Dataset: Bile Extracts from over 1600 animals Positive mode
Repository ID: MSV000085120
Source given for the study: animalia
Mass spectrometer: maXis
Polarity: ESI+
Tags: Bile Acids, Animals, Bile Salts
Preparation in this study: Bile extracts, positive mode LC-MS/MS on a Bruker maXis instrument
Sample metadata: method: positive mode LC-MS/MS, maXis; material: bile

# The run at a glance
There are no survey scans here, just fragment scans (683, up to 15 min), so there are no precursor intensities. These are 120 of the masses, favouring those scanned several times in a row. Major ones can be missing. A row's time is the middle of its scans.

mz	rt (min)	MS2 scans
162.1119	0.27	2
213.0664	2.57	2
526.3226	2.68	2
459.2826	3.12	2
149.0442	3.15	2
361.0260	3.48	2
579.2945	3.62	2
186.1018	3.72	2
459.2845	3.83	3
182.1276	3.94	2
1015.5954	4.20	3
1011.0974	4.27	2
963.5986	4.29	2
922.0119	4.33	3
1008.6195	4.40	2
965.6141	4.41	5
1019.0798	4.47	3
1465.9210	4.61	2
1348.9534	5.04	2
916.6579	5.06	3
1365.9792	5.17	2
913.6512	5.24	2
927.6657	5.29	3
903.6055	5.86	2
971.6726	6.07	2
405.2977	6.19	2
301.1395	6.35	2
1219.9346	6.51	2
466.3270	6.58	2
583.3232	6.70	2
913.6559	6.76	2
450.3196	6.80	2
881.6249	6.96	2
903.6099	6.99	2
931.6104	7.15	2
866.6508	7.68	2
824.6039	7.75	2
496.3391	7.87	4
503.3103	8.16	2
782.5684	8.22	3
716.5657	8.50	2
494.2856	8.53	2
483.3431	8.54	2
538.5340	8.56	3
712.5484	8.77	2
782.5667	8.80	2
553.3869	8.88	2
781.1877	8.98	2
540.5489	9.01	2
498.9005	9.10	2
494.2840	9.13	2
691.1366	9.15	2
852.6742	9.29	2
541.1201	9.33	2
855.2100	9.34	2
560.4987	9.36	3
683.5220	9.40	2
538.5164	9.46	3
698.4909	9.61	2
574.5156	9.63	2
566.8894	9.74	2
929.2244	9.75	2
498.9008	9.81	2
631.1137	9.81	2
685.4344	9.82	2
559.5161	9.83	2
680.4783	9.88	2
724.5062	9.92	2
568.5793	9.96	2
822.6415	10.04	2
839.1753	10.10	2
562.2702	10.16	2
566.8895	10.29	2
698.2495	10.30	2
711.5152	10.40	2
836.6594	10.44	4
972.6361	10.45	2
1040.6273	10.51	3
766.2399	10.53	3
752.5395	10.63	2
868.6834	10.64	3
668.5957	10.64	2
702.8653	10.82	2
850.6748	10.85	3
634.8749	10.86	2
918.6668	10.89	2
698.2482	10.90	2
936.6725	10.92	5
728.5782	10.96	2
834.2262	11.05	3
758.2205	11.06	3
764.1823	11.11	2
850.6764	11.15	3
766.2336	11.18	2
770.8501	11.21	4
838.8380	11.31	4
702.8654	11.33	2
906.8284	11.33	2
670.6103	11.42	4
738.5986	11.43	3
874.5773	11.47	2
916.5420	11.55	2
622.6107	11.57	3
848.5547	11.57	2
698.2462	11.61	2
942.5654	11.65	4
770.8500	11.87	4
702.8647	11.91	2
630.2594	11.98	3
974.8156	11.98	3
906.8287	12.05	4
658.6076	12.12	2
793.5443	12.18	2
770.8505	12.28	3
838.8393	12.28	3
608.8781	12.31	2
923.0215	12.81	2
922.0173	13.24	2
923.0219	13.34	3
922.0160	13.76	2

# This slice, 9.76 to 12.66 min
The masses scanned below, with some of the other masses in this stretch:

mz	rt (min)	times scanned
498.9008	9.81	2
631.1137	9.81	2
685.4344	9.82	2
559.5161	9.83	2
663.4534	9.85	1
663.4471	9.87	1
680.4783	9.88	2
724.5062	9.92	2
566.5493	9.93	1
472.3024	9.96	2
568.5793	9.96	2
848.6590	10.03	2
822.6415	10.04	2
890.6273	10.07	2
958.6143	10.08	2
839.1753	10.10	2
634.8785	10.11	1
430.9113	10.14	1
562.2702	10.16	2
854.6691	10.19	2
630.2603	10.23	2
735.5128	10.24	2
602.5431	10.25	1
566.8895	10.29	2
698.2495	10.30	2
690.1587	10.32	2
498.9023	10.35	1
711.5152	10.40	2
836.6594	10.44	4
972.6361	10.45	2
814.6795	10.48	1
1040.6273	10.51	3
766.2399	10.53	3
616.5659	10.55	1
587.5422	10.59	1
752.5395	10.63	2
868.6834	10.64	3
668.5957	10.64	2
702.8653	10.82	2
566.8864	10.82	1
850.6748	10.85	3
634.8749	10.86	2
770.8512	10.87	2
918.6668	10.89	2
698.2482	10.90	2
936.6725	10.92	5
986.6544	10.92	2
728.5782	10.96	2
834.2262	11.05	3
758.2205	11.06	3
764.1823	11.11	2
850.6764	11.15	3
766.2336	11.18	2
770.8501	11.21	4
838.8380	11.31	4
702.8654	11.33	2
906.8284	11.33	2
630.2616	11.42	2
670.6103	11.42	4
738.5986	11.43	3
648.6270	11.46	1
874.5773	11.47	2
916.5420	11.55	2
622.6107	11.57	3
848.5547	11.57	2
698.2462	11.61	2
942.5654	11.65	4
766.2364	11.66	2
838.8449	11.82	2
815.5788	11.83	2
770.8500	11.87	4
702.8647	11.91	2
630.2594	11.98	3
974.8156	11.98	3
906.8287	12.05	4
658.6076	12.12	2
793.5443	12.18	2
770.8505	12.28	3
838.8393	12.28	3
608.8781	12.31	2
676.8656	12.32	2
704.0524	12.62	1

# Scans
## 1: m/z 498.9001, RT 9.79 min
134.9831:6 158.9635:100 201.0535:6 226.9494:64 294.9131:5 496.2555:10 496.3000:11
Reads as salt cluster ion. A better scan would help confirm this. (p = 0.77)

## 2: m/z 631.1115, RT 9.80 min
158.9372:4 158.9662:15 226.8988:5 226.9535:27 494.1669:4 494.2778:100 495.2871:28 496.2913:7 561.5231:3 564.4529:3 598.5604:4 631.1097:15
Reads as inorganic or metal-containing ion. A better scan would help confirm this. (p = 0.78)

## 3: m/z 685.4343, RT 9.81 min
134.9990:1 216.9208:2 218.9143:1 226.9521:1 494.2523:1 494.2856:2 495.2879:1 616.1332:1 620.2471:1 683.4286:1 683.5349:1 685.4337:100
Composition C42H63NaO4P+; not identified further. Another ion of the same compound would help confirm this.

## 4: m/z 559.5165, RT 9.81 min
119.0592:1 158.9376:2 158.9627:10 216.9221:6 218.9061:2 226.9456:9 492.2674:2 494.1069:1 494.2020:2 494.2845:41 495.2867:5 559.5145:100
Reads as inorganic or metal-containing ion. A better scan would help confirm this. (p = 0.75)

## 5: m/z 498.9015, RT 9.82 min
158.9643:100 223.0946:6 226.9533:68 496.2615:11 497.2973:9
Reads as salt cluster ion. A better scan would help confirm this. (p = 0.78)

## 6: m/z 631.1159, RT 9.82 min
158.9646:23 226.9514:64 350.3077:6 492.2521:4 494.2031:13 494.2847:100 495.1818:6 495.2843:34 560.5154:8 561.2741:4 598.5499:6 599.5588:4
Reads as inorganic or metal-containing ion. A better scan would help confirm this. (p = 0.66)

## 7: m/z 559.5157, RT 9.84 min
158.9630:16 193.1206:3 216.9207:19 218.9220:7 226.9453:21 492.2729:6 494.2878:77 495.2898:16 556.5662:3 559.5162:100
Reads as inorganic or metal-containing ion. A better scan would help confirm this. (p = 0.75)

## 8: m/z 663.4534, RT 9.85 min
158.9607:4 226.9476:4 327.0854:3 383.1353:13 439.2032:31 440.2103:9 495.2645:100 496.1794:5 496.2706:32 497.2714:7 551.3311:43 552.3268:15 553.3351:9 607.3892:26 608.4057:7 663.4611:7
Putatively Tris(2,4-di-tert-butylphenyl)phosphate (C42H63O4P, [M+H]+): CC(C)(C)c1ccc(OP(=O)(Oc2ccc(C(C)(C)C)cc2C(C)(C)C)Oc2ccc(C(C)(C)C)cc2C(C)(C)C)c(C(C)(C)C)c1

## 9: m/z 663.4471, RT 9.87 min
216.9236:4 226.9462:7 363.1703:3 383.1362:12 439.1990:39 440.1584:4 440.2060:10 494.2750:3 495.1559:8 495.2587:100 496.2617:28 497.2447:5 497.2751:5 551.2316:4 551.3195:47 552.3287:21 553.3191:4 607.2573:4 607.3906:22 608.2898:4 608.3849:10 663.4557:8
Assigned ions: 607.3906 C38H56O4P+, 439.1990 C26H32O4P+, 383.1362 C22H24O4P+. [M+H]+ of C42H63O4P, probably Tris(2,4-di-tert-butylphenyl)phosphate, CC(C)(C)c1ccc(OP(=O)(Oc2ccc(C(C)(C)C)cc2C(C)(C)C)Oc2ccc(C(C)(C)C)cc2C(C)(C)C)c(C(C)(C)C)c1. Some main peaks are unassigned, so the spectrum may be mixed.

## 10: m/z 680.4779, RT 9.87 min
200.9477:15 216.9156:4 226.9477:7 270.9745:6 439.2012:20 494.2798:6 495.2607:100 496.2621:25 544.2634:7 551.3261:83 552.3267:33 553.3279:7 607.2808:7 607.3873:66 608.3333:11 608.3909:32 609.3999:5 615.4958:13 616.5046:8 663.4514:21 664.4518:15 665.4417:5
Comes out with scan 8, and together they fit one molecule, C42H63O4P, as [M+H]+ there and [M+NH4]+ here. The ion is then C42H67NO4P+.

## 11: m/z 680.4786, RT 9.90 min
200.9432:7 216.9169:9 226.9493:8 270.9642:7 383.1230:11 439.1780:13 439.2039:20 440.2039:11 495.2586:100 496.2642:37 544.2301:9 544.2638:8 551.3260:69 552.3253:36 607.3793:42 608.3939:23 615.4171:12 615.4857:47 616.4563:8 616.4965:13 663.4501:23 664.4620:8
Comes out with scan 8, and together they fit one molecule, C42H63O4P, as [M+H]+ there and [M+NH4]+ here. So this ion is probably C42H67NO4P+.

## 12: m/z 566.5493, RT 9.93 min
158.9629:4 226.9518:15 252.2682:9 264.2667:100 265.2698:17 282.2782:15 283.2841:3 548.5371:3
Fragments: 282.2782 C18H36NO+, 264.2667 C18H34N+, 252.2682 C17H34N+. Fragments are those of a ceramide. Mass fits Cer 18:1;O2/18:0, C36H71NO3, as [M+H]+.

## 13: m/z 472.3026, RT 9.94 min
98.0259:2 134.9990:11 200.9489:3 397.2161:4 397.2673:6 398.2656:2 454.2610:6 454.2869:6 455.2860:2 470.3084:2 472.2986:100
Losses from the precursor: C2H5NO2 to 397.2673. Composition C26H43NNaO5+; not identified further.

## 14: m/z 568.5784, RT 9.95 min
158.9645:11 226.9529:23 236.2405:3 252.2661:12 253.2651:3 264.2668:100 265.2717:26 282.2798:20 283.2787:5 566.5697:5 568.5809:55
Formula candidates: C40H74N+ 0.29.

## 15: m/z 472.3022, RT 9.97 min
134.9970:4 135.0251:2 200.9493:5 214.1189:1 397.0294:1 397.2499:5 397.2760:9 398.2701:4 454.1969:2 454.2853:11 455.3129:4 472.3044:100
Assigned ions: 398.2701 C25H36NO3+, 397.2760 C26H37O3+, 214.1189 C12H17NNaO+. Ion formula probably C26H43NNaO5+.

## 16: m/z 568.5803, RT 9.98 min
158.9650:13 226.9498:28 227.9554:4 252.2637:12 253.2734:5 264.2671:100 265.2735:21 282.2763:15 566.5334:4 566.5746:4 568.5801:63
Formula candidates: C40H74N+ 0.38.

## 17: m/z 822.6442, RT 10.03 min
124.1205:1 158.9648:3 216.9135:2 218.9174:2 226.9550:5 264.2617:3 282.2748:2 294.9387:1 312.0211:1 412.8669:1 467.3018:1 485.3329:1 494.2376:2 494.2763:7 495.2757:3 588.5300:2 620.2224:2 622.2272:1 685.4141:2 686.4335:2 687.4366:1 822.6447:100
Ion formula probably C46H89NNaO9+. A better scan would help confirm this.

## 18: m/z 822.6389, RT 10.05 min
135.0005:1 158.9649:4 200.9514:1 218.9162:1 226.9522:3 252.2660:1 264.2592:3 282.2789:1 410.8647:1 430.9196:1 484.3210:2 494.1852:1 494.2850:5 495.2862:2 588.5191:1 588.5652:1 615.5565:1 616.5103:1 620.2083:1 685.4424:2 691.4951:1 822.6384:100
Ion formula probably C46H89NNaO9+. A better scan would help confirm this.

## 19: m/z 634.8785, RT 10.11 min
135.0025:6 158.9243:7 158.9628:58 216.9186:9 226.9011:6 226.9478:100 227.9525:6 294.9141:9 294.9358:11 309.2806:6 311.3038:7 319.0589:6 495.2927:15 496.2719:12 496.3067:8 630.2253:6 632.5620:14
Reads as salt cluster ion. A better scan would help confirm this. (p = 0.78)

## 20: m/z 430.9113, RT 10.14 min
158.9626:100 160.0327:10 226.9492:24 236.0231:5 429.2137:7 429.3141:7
Reads as salt cluster ion. (p = 0.80)

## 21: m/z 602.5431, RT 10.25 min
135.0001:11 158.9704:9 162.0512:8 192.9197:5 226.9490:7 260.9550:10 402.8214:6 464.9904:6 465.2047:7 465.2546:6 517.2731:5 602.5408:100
Composition C37H73NNaO3+; not identified further. Another ion of the same compound would help confirm this.

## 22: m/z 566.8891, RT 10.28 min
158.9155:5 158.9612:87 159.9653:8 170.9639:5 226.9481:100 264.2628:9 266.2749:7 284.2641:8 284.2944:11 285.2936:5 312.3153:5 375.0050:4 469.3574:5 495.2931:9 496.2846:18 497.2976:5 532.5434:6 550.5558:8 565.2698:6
Reads as salt cluster ion. (p = 0.86)

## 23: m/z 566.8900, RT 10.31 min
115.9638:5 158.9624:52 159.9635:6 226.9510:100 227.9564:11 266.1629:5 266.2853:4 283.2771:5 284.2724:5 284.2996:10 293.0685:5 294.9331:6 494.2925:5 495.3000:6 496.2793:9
Reads as salt cluster ion. (p = 0.86)

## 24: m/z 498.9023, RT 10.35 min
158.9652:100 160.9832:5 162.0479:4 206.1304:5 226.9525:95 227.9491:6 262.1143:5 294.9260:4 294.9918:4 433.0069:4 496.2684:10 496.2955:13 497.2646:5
Reads as salt cluster ion. (p = 0.80)

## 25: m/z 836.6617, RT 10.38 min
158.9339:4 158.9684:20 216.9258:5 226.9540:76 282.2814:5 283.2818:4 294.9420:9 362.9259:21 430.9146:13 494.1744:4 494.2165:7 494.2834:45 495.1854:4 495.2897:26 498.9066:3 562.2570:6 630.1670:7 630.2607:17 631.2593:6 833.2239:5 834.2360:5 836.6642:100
Composition C47H91NNaO9+; not identified further. Another ion of the same compound would help confirm this.

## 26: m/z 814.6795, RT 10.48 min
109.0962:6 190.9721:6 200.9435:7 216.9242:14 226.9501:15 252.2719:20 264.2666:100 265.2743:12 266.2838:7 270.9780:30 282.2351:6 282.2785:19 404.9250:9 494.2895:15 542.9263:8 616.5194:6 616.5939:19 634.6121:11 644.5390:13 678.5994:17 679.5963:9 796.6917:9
Losses from the precursor: C6H12O6 to 634.6121. Assigned ions: 282.2785 C18H36NO+, 264.2666 C18H34N+. Ion formula probably C47H92NO9+. (p = 0.59)

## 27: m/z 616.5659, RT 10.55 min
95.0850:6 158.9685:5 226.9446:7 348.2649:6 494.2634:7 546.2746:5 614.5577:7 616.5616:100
Ion formula probably C40H74NO3+. A better scan would help confirm this.

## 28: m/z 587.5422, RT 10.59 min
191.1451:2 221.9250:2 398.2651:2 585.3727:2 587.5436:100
Reads as inorganic or metal-containing ion. A better scan would help confirm this. (p = 0.78)

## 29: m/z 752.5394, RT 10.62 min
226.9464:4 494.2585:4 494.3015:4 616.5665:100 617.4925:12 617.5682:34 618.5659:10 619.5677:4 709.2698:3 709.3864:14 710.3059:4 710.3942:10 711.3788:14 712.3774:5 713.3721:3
Formula candidates: C39H79NO10P+ 0.11.

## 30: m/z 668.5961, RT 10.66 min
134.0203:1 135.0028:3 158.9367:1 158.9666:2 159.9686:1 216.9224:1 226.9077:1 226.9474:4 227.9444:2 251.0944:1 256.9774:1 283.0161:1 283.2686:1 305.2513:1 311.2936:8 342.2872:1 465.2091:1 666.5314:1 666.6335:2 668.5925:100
Ion formula probably C42H79NNaO3+. Another ion of the same compound would help confirm this.

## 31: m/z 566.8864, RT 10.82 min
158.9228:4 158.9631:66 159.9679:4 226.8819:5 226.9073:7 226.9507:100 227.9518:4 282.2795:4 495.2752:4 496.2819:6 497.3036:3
Reads as salt cluster ion. (p = 0.80)

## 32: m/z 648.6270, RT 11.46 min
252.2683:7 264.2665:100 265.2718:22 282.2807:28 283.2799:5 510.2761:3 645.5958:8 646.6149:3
Assigned product ions: 282.2807 C18H36NO+, 264.2665 C18H34N+, 252.2683 C17H34N+. [M+H]+ of Cer 18:1;O2/24:1, C42H81NO3 (rule-based lipid annotation).

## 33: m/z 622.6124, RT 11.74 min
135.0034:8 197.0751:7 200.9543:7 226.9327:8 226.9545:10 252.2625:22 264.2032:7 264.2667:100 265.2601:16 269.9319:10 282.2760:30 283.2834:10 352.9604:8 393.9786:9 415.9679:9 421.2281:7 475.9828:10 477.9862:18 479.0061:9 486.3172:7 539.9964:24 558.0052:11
Fragments: 282.2760 C18H36NO+, 264.2667 C18H34N+. The fragments point to ceramide: Cer 18:1;O2/22:0, C40H79NO3, [M+H]+.

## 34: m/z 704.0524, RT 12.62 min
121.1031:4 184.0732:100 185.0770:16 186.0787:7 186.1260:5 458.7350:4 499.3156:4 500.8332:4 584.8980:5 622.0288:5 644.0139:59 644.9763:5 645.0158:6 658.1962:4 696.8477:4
Formula only (level 4): C18H20F3N3O23, [M+H]+.

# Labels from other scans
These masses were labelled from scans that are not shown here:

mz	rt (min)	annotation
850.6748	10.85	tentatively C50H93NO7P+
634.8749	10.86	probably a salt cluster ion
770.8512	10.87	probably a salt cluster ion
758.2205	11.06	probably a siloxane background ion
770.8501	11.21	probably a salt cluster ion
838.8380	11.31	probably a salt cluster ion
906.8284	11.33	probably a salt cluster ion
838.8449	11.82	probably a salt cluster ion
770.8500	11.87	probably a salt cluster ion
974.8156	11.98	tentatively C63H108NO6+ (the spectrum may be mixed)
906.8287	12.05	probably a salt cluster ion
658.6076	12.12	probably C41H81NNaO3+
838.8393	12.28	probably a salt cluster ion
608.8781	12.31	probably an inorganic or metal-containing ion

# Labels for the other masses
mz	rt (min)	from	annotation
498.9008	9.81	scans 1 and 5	probably a salt cluster ion
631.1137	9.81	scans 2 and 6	probably an inorganic or metal-containing ion
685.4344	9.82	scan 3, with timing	probably [M+Na]+ of the molecule that gives 663.4471 (likely Tris(2,4-di-tert-butylphenyl)phosphate), usually a lab contaminant
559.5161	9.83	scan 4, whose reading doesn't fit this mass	unknown
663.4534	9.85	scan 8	putatively Tris(2,4-di-tert-butylphenyl)phosphate, C42H63O4P [M+H]+, usually a lab contaminant
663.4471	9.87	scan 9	likely Tris(2,4-di-tert-butylphenyl)phosphate, C42H63O4P [M+H]+ (the spectrum may be mixed), usually a lab contaminant
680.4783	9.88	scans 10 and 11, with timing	probably [M+NH4]+ of the molecule that gives 663.4471 (likely Tris(2,4-di-tert-butylphenyl)phosphate), usually a lab contaminant
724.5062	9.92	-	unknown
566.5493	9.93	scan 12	Cer 18:1;O2/18:0, C36H71NO3 [M+H]+
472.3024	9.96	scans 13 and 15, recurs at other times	probably C26H43NNaO5+ (perhaps background, or a peak's tail)
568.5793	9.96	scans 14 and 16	unknown
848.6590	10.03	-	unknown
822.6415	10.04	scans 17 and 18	tentatively C46H89NNaO9+
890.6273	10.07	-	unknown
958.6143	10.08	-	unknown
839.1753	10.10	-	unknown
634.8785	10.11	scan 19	probably a salt cluster ion
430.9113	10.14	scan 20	probably a salt cluster ion
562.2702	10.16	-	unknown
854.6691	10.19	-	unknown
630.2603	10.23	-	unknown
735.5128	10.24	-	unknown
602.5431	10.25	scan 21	probably C37H73NNaO3+
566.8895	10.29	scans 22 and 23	probably a salt cluster ion
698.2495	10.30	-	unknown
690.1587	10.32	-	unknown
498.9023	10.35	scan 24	probably a salt cluster ion
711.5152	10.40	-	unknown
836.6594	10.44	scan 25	probably C47H91NNaO9+
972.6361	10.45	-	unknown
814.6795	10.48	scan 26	tentatively C47H92NO9+
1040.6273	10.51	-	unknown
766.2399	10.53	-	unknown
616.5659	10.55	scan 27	tentatively C40H74NO3+
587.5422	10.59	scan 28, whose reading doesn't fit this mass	unknown
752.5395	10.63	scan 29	unknown
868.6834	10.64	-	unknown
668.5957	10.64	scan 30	tentatively C42H79NNaO3+
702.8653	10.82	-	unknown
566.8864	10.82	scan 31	probably a salt cluster ion
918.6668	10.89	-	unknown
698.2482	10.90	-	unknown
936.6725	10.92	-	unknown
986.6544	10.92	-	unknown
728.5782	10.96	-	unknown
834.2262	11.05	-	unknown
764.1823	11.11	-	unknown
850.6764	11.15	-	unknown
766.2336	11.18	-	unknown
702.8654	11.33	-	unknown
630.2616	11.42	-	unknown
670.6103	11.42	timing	probably [M+Na]+ of the molecule that gives 648.6270 (Cer 18:1;O2/24:1)
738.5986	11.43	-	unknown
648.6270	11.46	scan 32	Cer 18:1;O2/24:1, C42H81NO3 [M+H]+
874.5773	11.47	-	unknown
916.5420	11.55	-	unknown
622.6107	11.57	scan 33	Cer 18:1;O2/22:0, C40H79NO3 [M+H]+
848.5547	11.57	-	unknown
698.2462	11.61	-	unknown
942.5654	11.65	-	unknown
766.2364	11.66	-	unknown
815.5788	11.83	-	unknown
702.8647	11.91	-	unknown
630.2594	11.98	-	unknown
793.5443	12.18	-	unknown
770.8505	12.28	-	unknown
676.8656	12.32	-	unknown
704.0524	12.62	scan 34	probably C18H20F3N3O23 [M+H]+

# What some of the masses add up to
- At 9.87 min, 3 masses probably come from one molecule, likely Tris(2,4-di-tert-butylphenyl)phosphate (C42H63O4P), usually a lab contaminant: 663.4471 [M+H]+, 685.4344 [M+Na]+ and 680.4783 [M+NH4]+.
- At 11.46 min, 2 masses probably come from one molecule, Cer 18:1;O2/24:1 (C42H81NO3): 648.6270 [M+H]+ and 670.6103 [M+Na]+.